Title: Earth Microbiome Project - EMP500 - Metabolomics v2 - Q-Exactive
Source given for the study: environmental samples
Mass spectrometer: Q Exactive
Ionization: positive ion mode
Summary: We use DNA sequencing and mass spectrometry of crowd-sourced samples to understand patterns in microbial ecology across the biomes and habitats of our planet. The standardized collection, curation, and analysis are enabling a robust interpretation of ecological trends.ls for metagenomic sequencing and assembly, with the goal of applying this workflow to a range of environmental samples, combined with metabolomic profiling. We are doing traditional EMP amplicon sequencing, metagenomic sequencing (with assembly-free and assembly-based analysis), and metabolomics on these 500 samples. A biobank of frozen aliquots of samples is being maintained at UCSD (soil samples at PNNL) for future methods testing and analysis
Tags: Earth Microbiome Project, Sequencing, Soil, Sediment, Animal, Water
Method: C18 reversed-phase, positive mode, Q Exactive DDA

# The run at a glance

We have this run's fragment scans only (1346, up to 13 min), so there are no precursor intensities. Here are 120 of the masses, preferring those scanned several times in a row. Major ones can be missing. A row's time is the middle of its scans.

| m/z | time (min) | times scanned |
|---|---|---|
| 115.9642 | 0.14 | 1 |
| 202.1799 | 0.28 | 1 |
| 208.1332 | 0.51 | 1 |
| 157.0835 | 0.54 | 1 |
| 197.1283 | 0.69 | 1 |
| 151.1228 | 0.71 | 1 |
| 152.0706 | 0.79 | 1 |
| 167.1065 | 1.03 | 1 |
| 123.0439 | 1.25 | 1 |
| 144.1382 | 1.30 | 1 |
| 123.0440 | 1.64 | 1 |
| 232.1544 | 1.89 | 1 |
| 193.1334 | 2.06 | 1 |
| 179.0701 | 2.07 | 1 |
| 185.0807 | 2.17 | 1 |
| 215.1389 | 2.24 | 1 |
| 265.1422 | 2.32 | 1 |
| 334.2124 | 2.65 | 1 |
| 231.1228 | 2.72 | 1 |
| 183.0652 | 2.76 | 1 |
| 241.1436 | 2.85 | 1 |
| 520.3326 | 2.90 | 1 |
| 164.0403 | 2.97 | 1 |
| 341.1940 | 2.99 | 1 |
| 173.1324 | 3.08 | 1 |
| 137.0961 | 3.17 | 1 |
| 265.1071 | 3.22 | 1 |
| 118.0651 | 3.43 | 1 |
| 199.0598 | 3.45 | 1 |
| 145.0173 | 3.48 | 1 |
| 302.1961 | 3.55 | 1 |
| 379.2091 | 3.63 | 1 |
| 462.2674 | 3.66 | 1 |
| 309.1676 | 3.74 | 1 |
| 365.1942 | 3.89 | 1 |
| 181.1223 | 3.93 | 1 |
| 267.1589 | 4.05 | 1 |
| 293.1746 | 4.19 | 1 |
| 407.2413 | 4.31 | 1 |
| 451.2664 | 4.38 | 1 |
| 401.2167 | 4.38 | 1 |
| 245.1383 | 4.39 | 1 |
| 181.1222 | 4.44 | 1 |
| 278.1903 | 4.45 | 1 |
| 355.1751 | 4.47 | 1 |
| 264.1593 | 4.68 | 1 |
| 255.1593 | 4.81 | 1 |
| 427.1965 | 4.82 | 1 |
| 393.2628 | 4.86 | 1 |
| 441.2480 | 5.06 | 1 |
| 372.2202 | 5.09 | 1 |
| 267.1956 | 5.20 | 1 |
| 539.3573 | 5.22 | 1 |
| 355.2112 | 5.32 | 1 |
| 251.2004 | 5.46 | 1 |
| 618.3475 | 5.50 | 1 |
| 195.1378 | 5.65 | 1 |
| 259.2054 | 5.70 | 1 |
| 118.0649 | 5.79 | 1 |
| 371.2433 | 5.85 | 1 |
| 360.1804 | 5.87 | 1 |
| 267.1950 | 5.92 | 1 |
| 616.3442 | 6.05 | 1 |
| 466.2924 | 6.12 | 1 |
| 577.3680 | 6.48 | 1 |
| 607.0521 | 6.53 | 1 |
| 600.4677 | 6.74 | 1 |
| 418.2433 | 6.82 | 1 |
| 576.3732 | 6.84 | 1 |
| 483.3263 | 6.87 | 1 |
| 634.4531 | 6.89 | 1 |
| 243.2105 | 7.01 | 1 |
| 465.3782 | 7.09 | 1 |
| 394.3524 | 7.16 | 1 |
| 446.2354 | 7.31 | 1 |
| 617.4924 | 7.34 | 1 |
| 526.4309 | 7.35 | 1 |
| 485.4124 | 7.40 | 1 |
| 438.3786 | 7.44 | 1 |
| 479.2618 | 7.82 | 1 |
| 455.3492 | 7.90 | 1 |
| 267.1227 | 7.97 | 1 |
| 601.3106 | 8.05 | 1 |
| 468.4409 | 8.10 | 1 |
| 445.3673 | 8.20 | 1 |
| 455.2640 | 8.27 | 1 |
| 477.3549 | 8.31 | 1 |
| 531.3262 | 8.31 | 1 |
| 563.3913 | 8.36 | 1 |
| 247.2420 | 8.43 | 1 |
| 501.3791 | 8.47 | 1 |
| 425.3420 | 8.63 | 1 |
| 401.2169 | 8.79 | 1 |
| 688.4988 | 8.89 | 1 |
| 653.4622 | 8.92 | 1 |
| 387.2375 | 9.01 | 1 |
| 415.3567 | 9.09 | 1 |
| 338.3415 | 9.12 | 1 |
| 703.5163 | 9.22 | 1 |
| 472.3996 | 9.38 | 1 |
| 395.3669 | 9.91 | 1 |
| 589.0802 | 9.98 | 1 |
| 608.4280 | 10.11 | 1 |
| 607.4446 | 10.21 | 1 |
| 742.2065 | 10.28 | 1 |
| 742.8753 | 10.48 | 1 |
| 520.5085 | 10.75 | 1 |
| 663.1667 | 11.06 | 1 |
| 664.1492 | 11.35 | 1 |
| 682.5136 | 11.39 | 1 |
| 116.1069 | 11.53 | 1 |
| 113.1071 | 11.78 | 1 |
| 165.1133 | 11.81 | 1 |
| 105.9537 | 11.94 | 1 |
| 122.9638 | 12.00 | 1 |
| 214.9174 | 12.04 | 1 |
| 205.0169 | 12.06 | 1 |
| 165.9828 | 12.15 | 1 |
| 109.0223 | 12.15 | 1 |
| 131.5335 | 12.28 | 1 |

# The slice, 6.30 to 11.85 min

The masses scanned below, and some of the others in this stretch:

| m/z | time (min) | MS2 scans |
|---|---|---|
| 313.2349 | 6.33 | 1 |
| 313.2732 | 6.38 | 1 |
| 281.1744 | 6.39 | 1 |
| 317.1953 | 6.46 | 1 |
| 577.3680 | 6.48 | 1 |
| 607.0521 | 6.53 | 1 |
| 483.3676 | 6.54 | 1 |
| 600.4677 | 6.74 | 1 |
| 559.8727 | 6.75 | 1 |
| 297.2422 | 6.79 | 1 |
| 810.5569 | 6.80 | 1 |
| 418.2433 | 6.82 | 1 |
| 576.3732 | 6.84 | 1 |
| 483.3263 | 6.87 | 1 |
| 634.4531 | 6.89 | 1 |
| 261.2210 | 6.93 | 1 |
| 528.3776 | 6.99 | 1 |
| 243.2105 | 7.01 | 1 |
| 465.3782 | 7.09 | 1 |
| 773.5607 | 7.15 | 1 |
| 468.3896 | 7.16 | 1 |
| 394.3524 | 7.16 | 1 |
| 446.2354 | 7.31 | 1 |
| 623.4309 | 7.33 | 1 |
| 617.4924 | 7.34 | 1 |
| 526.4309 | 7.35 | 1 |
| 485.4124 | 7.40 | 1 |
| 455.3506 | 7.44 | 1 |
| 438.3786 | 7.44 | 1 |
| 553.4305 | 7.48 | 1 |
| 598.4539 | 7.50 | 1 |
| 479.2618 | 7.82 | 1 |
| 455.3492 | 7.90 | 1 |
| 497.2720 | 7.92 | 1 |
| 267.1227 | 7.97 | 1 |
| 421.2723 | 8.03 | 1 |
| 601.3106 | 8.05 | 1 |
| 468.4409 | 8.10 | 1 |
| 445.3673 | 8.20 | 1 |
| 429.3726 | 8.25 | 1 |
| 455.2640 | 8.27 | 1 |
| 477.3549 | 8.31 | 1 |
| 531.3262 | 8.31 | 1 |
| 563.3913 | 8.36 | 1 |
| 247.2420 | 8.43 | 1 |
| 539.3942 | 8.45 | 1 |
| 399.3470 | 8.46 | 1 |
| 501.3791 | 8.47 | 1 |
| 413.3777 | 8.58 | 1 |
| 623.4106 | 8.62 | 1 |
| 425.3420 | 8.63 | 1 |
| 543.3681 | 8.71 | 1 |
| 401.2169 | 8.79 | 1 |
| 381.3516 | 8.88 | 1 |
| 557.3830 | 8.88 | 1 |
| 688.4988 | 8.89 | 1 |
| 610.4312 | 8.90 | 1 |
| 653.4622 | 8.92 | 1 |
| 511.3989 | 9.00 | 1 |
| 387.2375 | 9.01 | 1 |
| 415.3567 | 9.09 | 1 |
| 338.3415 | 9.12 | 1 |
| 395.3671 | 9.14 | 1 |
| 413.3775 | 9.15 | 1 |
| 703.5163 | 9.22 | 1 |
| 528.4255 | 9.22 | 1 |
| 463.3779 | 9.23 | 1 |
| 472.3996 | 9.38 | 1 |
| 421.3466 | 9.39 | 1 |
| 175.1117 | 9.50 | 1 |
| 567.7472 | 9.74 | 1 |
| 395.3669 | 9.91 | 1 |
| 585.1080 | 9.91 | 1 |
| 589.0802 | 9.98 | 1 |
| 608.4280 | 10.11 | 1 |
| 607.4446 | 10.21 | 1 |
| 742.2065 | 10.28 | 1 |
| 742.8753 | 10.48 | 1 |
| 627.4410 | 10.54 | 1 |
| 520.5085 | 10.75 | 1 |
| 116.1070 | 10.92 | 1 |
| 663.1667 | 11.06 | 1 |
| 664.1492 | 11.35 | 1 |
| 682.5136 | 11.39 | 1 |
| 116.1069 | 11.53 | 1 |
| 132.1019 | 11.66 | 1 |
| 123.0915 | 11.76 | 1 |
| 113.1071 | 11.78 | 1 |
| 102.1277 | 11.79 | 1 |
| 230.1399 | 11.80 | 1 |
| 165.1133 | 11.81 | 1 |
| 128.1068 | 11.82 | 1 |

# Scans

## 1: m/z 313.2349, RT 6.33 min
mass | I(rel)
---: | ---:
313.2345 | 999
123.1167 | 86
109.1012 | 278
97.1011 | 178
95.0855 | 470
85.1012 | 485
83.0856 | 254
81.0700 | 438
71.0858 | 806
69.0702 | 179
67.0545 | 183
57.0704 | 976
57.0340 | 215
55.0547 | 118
Ion C16H34NaO4+, likely [M+Na]+ of C16H34O4; structure open. Confidence 0.91. Likely class: Organooxygen compounds. This ion alone may not settle the call.

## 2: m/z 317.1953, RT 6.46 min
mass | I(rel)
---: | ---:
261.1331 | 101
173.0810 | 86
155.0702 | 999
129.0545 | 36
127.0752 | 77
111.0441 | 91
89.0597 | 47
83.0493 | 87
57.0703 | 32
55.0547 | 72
Assigned ions: 261.1331 C12H21O6+, 155.0702 C8H11O3+, 111.0441 C6H7O2+. Best ion formula, uncertain: C16H29O6+. Confidence 0.81.

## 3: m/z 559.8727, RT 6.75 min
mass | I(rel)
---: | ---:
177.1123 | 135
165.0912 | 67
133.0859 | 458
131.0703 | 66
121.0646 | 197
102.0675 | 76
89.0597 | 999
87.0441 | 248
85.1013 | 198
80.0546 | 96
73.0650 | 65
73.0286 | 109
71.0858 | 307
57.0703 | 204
Low-mass fragments fit 133.0859 C6H13O3+, 89.0597 C4H9O2+, 87.0441 C4H7O2+, 71.0858 C5H11+, 57.0703 C4H9+.

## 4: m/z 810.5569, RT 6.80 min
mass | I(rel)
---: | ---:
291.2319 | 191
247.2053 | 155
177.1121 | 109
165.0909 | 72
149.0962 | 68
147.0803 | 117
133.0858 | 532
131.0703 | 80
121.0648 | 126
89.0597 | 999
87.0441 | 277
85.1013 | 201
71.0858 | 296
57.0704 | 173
Fragment formulas: 291.2319 C19H31O2+, 133.0858 C6H13O3+, 89.0597 C4H9O2+, 87.0441 C4H7O2+, 85.1013 C6H13+, 71.0858 C5H11+. Ion C41H80NO14+, likely [M+NH4]+ of C41H76O14; structure open. Confidence 0.92. Likely class: Phenol ethers.
Possible structures for C41H76O14 [M+NH4]+ (probability):
- CCCCCCCCCc1ccc(OCCOCCOCCOCCOCCOCCOCCOCCOCCOCCOCCOCCOCCO)cc1: 0.46
- CCCCCCC(C)(C)c1ccc(OCCOCCOCCOCCOCCOCCOCCOCCOCCOCCOCCOCCOCCO)cc1: 0.07
- CCC(C)CCC(CC)c1ccc(OCCOCCOCCOCCOCCOCCOCCOCCOCCOCCOCCOCCOCCO)cc1: 0.05
- CCCCCC(C)(CC)c1ccc(OCCOCCOCCOCCOCCOCCOCCOCCOCCOCCOCCOCCOCCO)cc1: 0.04
- not listed: 0.38

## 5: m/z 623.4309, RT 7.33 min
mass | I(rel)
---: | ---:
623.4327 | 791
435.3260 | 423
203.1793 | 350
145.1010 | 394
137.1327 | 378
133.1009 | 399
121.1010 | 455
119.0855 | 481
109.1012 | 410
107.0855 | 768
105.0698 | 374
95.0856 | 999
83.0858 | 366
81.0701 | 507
Peaks explained: 107.0855 C8H11+, 95.0856 C7H11+. Ion formula C39H59O6+; adduct and structure open. Confidence 0.97.

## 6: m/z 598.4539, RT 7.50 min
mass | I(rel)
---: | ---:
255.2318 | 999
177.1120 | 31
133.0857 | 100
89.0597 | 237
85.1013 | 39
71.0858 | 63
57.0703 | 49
Fragment formulas: 255.2318 C16H31O2+, 89.0597 C4H9O2+. [M+NH4]+ of C30H60O10; probably CCCCCCCCCCCCCC(=O)OCCOCCOCCOCCOCCOCCOCCOCCO or a near isomer. Confidence 0.75. Likely class: Fatty Acyls.

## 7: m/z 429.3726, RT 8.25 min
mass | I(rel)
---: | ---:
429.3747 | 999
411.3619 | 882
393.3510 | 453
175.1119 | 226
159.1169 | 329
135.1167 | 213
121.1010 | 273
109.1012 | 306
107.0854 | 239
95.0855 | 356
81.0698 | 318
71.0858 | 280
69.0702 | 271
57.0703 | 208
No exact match. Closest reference: 7alpha-Hydroxycholesterol, CC(C)CCCC(C)C1CCC2C3C(O)C=C4CC(O)CCC4(C)C3CCC12C ([M+H-H2O]+ 385.3465), shifted by +44.0262 (+C2H4O). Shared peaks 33, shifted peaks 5. Ion formula C29H49O2+. Treat the relationship as a lead only.

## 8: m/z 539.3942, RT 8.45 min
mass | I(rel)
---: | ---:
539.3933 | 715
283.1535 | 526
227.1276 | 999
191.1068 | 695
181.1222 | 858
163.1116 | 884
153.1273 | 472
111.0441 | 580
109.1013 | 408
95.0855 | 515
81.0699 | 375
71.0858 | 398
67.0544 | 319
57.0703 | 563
Peaks explained: 227.1276 C12H19O4+, 163.1116 C11H15O+. Ion formula C31H55O7+; adduct and structure open. Confidence 0.93.

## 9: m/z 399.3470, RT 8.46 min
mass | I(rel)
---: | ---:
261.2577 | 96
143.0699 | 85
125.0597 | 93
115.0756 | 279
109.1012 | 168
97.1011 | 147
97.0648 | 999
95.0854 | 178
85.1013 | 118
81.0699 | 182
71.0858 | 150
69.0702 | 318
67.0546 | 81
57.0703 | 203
Assigned ions: 115.0756 C6H11O2+, 97.0648 C6H9O+, 95.0854 C7H11+, 81.0699 C6H9+, 69.0702 C5H9+, 57.0703 C4H9+. Ion C24H47O4+, likely [M+H]+ of C24H46O4; structure open. Confidence 0.83.

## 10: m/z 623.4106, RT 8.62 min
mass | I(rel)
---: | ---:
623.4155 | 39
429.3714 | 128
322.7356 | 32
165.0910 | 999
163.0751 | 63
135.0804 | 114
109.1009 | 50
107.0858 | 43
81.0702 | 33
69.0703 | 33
Low-mass fragments fit 165.0910 C10H13O2+, 135.0804 C9H11O+. Tentative formulas, best first: C30H59N2O11+, score 0.27; C42H55O4+, score 0.18.

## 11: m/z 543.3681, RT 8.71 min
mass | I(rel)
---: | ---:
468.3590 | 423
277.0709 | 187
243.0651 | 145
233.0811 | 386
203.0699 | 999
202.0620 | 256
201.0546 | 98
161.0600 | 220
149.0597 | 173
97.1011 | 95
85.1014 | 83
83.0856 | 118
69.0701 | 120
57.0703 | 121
Best ion formula, uncertain: C33H51O6+. This ion alone may not settle the call. Confidence 0.61.

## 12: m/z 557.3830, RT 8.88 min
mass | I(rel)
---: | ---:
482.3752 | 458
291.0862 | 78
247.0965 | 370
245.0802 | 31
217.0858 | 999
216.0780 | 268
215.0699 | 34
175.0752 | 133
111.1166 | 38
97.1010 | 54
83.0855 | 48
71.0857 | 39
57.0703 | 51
Assigned ions: 291.0862 C15H15O6+, 247.0965 C14H15O4+, 217.0858 C13H13O3+, 175.0752 C11H11O2+, 97.1010 C7H13+, 57.0703 C4H9+. Best ion formula, uncertain: C34H53O6+. Confidence 0.81.

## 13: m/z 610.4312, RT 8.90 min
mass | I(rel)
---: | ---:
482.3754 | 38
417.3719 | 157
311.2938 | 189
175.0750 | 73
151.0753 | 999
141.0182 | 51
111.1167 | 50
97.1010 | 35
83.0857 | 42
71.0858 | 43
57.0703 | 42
Ion C34H60NO8+, likely [M+NH4]+ of C34H56O8; structure open. Confidence 0.97. Likely class: Prenol lipids.
Possible structures for C34H56O8 [M+NH4]+ (probability):
- Cc1c(OC2OC(C(=O)O)C(O)C(O)C2O)cc2c(c1C)OC(C)(CCCC(C)CCCC(C)CCCC(C)C)CC2 (in silico): 0.18
- Cc1cc(OC2OC(C(=O)O)C(O)C(O)C2O)c(C)c2c1OC(C)(CCCC(C)CCCC(C)CCCC(C)C)CC2 (in silico): 0.03
- not listed: 0.79

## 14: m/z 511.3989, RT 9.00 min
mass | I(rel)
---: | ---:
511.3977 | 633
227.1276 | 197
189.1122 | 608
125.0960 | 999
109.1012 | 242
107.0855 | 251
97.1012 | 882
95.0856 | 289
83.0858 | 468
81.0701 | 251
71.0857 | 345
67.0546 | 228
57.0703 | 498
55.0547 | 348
Fragment formulas: 189.1122 C9H17O4+, 125.0960 C8H13O+, 97.1012 C7H13+, 83.0858 C6H11+, 57.0703 C4H9+, 55.0547 C4H7+. Best ion formula, uncertain: C30H55O6+. Confidence 0.81. Likely class: Glycerolipids.

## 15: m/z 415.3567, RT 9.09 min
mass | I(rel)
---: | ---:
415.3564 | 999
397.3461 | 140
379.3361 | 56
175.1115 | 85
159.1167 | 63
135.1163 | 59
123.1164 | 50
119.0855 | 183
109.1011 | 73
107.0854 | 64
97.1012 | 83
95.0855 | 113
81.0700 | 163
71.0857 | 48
Assigned ions: 397.3461 C28H45O+, 119.0855 C9H11+, 81.0700 C6H9+. Ion C28H47O2+, likely [M+H]+ of C28H46O2; structure open. Confidence 0.84. Likely class: Steroids and steroid derivatives.
Possible structures for C28H46O2 [M+H]+ (probability):
- 7-Ketocampesterol, CC(C)C(C)CCC(C)C1CCC2C3C(=O)C=C4CC(O)CCC4(C)C3CCC12C: 0.12
- CC(C)C(C)CCC(C)C1CCC2C3C(C=O)=C4CC(O)CCC4(C)C3CCC12C: 0.10
- 5a-Campestan-3,6-dion, CC(C)C(C)CCC(C)C1CCC2C3CC(=O)C4CC(=O)CCC4(C)C3CCC12C: 0.04
- CCC(CCCC1CCC2C3C(=O)C=C4CC(O)CCC4(C)C3CCC12C)C(C)C: 0.04
- CC(CCCC(C)(C)C)C1CCC2C3C(=O)C=C4CC(O)CCC4(C)C3CCC12C: 0.03
- not listed: 0.67

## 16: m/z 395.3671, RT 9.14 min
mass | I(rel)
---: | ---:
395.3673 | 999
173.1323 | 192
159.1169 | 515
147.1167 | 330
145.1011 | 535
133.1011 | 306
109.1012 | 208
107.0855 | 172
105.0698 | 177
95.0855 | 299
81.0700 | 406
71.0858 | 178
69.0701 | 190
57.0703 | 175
Peaks explained: 159.1169 C12H15+, 145.1011 C11H13+. Ion formula C29H47+; adduct and structure open. Confidence 0.99. Likely class: Steroids and steroid derivatives.

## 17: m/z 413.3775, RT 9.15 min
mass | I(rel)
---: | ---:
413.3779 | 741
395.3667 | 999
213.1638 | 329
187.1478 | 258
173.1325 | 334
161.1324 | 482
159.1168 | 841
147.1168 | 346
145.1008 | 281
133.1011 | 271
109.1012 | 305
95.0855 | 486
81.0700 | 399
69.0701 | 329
Fragment formulas: 395.3667 C29H47+, 161.1324 C12H17+, 159.1168 C12H15+, 95.0855 C7H11+. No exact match. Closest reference: 7alpha-Hydroxycholesterol, CC(C)CCCC(C)C1CCC2C3C(O)C=C4CC(O)CCC4(C)C3CCC12C ([M+H-H2O]+ 385.3465), shifted by +28.0313 (+C2H4). 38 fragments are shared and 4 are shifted. That gives C29H49O+.

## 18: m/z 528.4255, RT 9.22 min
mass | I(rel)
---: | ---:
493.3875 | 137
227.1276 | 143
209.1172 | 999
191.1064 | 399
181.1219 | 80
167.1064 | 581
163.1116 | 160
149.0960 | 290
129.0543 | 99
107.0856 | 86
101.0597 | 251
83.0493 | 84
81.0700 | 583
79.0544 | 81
Fragment formulas: 209.1172 C12H17O3+, 81.0700 C6H9+. Ion formula C30H58NO6+; adduct and structure open. Confidence 0.98.

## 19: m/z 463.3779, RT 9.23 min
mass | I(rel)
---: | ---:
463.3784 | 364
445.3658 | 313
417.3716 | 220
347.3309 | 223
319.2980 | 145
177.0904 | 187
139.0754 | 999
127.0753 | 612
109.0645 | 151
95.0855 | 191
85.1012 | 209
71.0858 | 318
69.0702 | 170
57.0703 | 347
Assigned ions: 139.0754 C8H11O2+, 127.0753 C7H11O2+. Ion formula C29H51O4+; adduct and structure open. Confidence 0.98.

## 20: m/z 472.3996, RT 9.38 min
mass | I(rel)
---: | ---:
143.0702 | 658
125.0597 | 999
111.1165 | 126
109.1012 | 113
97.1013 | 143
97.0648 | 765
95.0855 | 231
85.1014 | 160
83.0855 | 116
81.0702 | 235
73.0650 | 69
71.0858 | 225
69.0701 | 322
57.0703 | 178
Fragment formulas: 143.0702 C7H11O3+, 125.0597 C7H9O2+, 97.0648 C6H9O+, 95.0855 C7H11+, 81.0702 C6H9+, 69.0701 C5H9+. Ion formula C27H54NO5+; adduct and structure open. Confidence 0.99. Likely class: Fatty Acyls.

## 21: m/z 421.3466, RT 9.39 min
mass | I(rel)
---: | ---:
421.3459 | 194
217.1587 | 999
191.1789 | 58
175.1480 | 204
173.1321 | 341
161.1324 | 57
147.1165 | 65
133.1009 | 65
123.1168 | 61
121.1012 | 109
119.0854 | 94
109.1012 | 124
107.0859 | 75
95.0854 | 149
Ion formula C30H45O+; adduct and structure open. Confidence 0.99. Likely class: Prenol lipids.

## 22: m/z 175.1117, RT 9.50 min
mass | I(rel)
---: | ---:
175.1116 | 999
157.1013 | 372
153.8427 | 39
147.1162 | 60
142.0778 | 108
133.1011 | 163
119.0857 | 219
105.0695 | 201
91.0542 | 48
Fragments: 157.1013 C12H13+, 147.1162 C11H15+, 133.1011 C10H13+, 119.0857 C9H11+, 105.0695 C8H9+, 91.0542 C7H7+. Ion formula C12H15O+; adduct and structure open. Confidence 1.00.

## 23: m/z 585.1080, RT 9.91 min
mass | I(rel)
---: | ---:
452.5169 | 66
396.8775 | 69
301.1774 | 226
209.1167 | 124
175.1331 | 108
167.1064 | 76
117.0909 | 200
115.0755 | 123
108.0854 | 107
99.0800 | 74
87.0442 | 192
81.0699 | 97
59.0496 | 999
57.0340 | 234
Assigned product ions: 209.1167 C12H17O3+, 117.0909 C6H13O2+, 115.0755 C6H11O2+, 87.0442 C4H7O2+, 59.0496 C3H7O+, 57.0340 C3H5O+. Best formula C24H24O17 as [M+H]+; not identified further.

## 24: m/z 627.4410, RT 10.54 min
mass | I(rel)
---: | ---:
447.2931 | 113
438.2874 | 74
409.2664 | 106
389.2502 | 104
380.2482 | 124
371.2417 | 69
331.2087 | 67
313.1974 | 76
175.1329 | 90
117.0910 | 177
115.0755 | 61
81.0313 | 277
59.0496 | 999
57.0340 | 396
Low-mass fragments fit 117.0910 C6H13O2+, 115.0755 C6H11O2+, 59.0496 C3H7O+, 57.0340 C3H5O+.

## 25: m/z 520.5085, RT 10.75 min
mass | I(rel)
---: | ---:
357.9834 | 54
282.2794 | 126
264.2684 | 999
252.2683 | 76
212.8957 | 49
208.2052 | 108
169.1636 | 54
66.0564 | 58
Fragment formulas: 282.2794 C18H36NO+, 264.2684 C18H34N+, 252.2683 C17H34N+, 208.2052 C14H26N+. [M+H-H2O]+ of Cer 18:1;O2/16:0, C34H67NO3 (rule-based lipid annotation). Double-bond positions are not determined.

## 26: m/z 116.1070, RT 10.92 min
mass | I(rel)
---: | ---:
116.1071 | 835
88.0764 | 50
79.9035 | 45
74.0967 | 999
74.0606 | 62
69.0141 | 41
Peaks explained: 88.0764 C4H10NO+, 74.0967 C4H12N+, 74.0606 C3H8NO+. Ion formula C6H14NO+; adduct and structure open. Confidence 1.00. Likely class: Carboxylic acids and derivatives.

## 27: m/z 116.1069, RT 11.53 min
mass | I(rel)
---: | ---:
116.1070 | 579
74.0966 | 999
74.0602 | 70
Assigned ions: 74.0966 C4H12N+, 74.0602 C3H8NO+. Ion formula C6H14NO+; adduct and structure open. Confidence 1.00. Likely class: Carboxylic acids and derivatives.

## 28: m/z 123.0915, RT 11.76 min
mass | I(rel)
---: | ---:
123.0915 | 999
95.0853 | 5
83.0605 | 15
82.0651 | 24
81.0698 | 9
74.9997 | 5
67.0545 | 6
Ion formula C7H11N2+; adduct and structure open. Confidence 0.99.

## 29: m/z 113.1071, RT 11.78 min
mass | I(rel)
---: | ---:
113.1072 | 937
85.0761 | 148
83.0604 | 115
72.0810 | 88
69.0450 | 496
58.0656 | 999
Assigned ions: 85.0761 C4H9N2+, 83.0604 C4H7N2+, 72.0810 C4H10N+, 69.0450 C3H5N2+, 58.0656 C3H8N+. Ion C6H13N2+, likely [M+H]+ of C6H12N2; structure open. Confidence 0.81. Likely class: Organonitrogen compounds.
Possible structures for C6H13N2 [M]+ (probability):
- cyanomethyl-ethyl-dimethylazanium, CC[N+](C)(C)CC#N: 0.15
- not listed: 0.85

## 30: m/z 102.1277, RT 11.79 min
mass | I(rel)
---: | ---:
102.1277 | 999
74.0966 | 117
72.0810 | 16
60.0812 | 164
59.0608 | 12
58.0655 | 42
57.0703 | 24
Assigned ions: 74.0966 C4H12N+, 60.0812 C3H10N+, 58.0655 C3H8N+, 57.0703 C4H9+. Ion formula C6H16N+; adduct and structure open. Confidence 1.00. Likely class: Organonitrogen compounds.

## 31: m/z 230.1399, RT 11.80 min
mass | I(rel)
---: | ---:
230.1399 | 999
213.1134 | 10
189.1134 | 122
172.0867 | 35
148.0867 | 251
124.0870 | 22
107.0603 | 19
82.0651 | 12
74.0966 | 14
Peaks explained: 189.1134 C10H13N4+, 172.0867 C10H10N3+, 148.0867 C8H10N3+, 124.0870 C6H10N3+. Ion formula C12H16N5+; adduct and structure open. Confidence 1.00. Likely class: Diazines.

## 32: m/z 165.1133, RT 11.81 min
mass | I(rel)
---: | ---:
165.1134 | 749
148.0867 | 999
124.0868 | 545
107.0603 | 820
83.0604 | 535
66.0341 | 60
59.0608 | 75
Fragments: 148.0867 C8H10N3+, 124.0868 C6H10N3+, 107.0603 C6H7N2+, 83.0604 C4H7N2+, 66.0341 C4H4N+, 59.0608 C2H7N2+. Ion formula C8H13N4+; adduct and structure open. Confidence 1.00.

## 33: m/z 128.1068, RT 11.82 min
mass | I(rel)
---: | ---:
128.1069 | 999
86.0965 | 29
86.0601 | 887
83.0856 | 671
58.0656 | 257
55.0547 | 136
Assigned ions: 86.0601 C4H8NO+, 83.0856 C6H11+. Ion formula C7H14NO+; adduct and structure open. Confidence 1.00.

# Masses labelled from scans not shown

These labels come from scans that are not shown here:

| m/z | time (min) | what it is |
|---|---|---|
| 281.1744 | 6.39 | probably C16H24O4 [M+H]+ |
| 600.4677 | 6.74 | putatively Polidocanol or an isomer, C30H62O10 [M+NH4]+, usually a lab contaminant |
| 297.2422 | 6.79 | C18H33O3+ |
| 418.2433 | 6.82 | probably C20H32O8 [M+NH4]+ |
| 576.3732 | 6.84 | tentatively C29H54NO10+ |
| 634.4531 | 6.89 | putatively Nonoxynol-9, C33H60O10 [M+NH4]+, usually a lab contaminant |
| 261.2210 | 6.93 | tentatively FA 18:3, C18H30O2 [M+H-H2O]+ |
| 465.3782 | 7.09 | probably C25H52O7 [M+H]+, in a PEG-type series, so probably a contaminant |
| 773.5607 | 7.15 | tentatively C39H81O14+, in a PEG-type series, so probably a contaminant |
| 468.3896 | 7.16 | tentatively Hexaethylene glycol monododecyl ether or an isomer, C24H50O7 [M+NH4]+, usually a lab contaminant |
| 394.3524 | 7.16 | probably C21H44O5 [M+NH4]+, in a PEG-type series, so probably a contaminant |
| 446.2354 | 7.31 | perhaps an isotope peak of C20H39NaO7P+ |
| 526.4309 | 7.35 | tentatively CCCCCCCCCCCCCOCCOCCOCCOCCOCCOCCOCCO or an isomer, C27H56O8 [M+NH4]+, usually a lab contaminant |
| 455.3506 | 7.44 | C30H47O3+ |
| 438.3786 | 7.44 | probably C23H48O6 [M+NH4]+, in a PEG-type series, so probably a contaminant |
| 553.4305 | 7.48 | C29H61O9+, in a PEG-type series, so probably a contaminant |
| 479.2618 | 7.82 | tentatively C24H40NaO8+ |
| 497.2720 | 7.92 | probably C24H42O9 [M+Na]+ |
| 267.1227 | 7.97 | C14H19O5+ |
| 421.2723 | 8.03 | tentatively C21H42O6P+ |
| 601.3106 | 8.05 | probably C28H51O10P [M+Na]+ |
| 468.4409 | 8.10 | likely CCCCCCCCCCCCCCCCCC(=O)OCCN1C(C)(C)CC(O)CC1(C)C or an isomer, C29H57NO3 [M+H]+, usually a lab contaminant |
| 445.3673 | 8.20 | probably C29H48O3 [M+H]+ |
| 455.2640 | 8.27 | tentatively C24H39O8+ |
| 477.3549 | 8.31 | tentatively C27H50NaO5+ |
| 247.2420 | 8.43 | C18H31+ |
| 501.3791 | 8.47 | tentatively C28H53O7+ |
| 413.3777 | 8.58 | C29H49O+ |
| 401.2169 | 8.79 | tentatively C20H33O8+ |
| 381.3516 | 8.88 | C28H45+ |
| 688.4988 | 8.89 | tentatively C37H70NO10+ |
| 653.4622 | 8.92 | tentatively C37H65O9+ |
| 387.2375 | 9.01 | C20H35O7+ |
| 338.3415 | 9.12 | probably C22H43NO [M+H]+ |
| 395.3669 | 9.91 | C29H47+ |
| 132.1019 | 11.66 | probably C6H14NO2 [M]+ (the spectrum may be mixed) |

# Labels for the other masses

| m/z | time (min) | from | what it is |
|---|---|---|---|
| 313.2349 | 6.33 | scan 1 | probably C16H34O4 [M+Na]+ |
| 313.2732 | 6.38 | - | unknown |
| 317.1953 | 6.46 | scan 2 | tentatively C16H29O6+ |
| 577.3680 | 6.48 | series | probably an ethoxylated polymer, in a series with steps of C2H4O |
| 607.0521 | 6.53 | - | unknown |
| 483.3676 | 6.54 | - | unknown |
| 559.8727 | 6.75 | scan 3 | unknown |
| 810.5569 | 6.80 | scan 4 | probably C41H76O14 [M+NH4]+ |
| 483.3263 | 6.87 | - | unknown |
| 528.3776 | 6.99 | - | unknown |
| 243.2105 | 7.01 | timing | probably [M+H-2H2O]+ of the molecule that gives 261.2210 (tentatively FA 18:3) |
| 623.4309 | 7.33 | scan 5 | C39H59O6+ |
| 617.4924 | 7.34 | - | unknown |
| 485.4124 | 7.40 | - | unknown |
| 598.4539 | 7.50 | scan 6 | likely CCCCCCCCCCCCCC(=O)OCCOCCOCCOCCOCCOCCOCCOCCO or an isomer, C30H60O10 [M+NH4]+, usually a lab contaminant |
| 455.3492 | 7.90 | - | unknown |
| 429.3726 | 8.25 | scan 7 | C29H49O2+ |
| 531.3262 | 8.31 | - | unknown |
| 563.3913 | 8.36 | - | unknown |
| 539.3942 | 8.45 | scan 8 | C31H55O7+ |
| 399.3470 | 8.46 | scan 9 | probably C24H46O4 [M+H]+ |
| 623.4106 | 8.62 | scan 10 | unknown |
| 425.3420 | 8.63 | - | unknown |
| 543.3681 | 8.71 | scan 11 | tentatively C33H51O6+ |
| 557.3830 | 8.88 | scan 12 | tentatively C34H53O6+ |
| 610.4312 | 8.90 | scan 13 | probably C34H56O8 [M+NH4]+ |
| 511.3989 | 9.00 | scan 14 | tentatively C30H55O6+ |
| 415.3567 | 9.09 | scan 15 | probably C28H46O2 [M+H]+ |
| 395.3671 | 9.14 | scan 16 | C29H47+ |
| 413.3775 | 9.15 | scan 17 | C29H49O+ |
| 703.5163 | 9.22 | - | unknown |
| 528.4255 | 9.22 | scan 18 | C30H58NO6+ |
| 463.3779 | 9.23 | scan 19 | C29H51O4+ |
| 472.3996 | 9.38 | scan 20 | C27H54NO5+ |
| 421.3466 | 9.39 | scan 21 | C30H45O+ |
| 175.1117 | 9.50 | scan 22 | C12H15O+ |
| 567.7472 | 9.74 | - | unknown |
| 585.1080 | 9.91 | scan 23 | probably C24H24O17 [M+H]+ |
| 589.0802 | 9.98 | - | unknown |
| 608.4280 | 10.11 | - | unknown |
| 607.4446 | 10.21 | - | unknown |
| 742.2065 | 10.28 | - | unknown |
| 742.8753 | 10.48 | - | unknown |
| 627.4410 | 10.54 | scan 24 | unknown |
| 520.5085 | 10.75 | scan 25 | Cer 18:1;O2/16:0, C34H67NO3 [M+H-H2O]+ |
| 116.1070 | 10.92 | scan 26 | C6H14NO+ |
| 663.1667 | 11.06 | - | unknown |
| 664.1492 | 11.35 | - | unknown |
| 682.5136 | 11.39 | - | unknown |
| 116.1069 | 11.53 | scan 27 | C6H14NO+ |
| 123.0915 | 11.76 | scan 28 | C7H11N2+ |
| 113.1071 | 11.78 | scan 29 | probably C6H12N2 [M+H]+ |
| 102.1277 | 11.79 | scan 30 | C6H16N+ |
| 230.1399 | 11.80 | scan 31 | C12H16N5+ |
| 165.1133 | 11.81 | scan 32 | C8H13N4+ |
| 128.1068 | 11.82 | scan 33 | C7H14NO+ |

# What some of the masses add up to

- At 6.93 min, 2 masses probably come from one molecule, tentatively FA 18:3 (C18H30O2): 261.2210 [M+H-H2O]+ and 243.2105 [M+H-2H2O]+.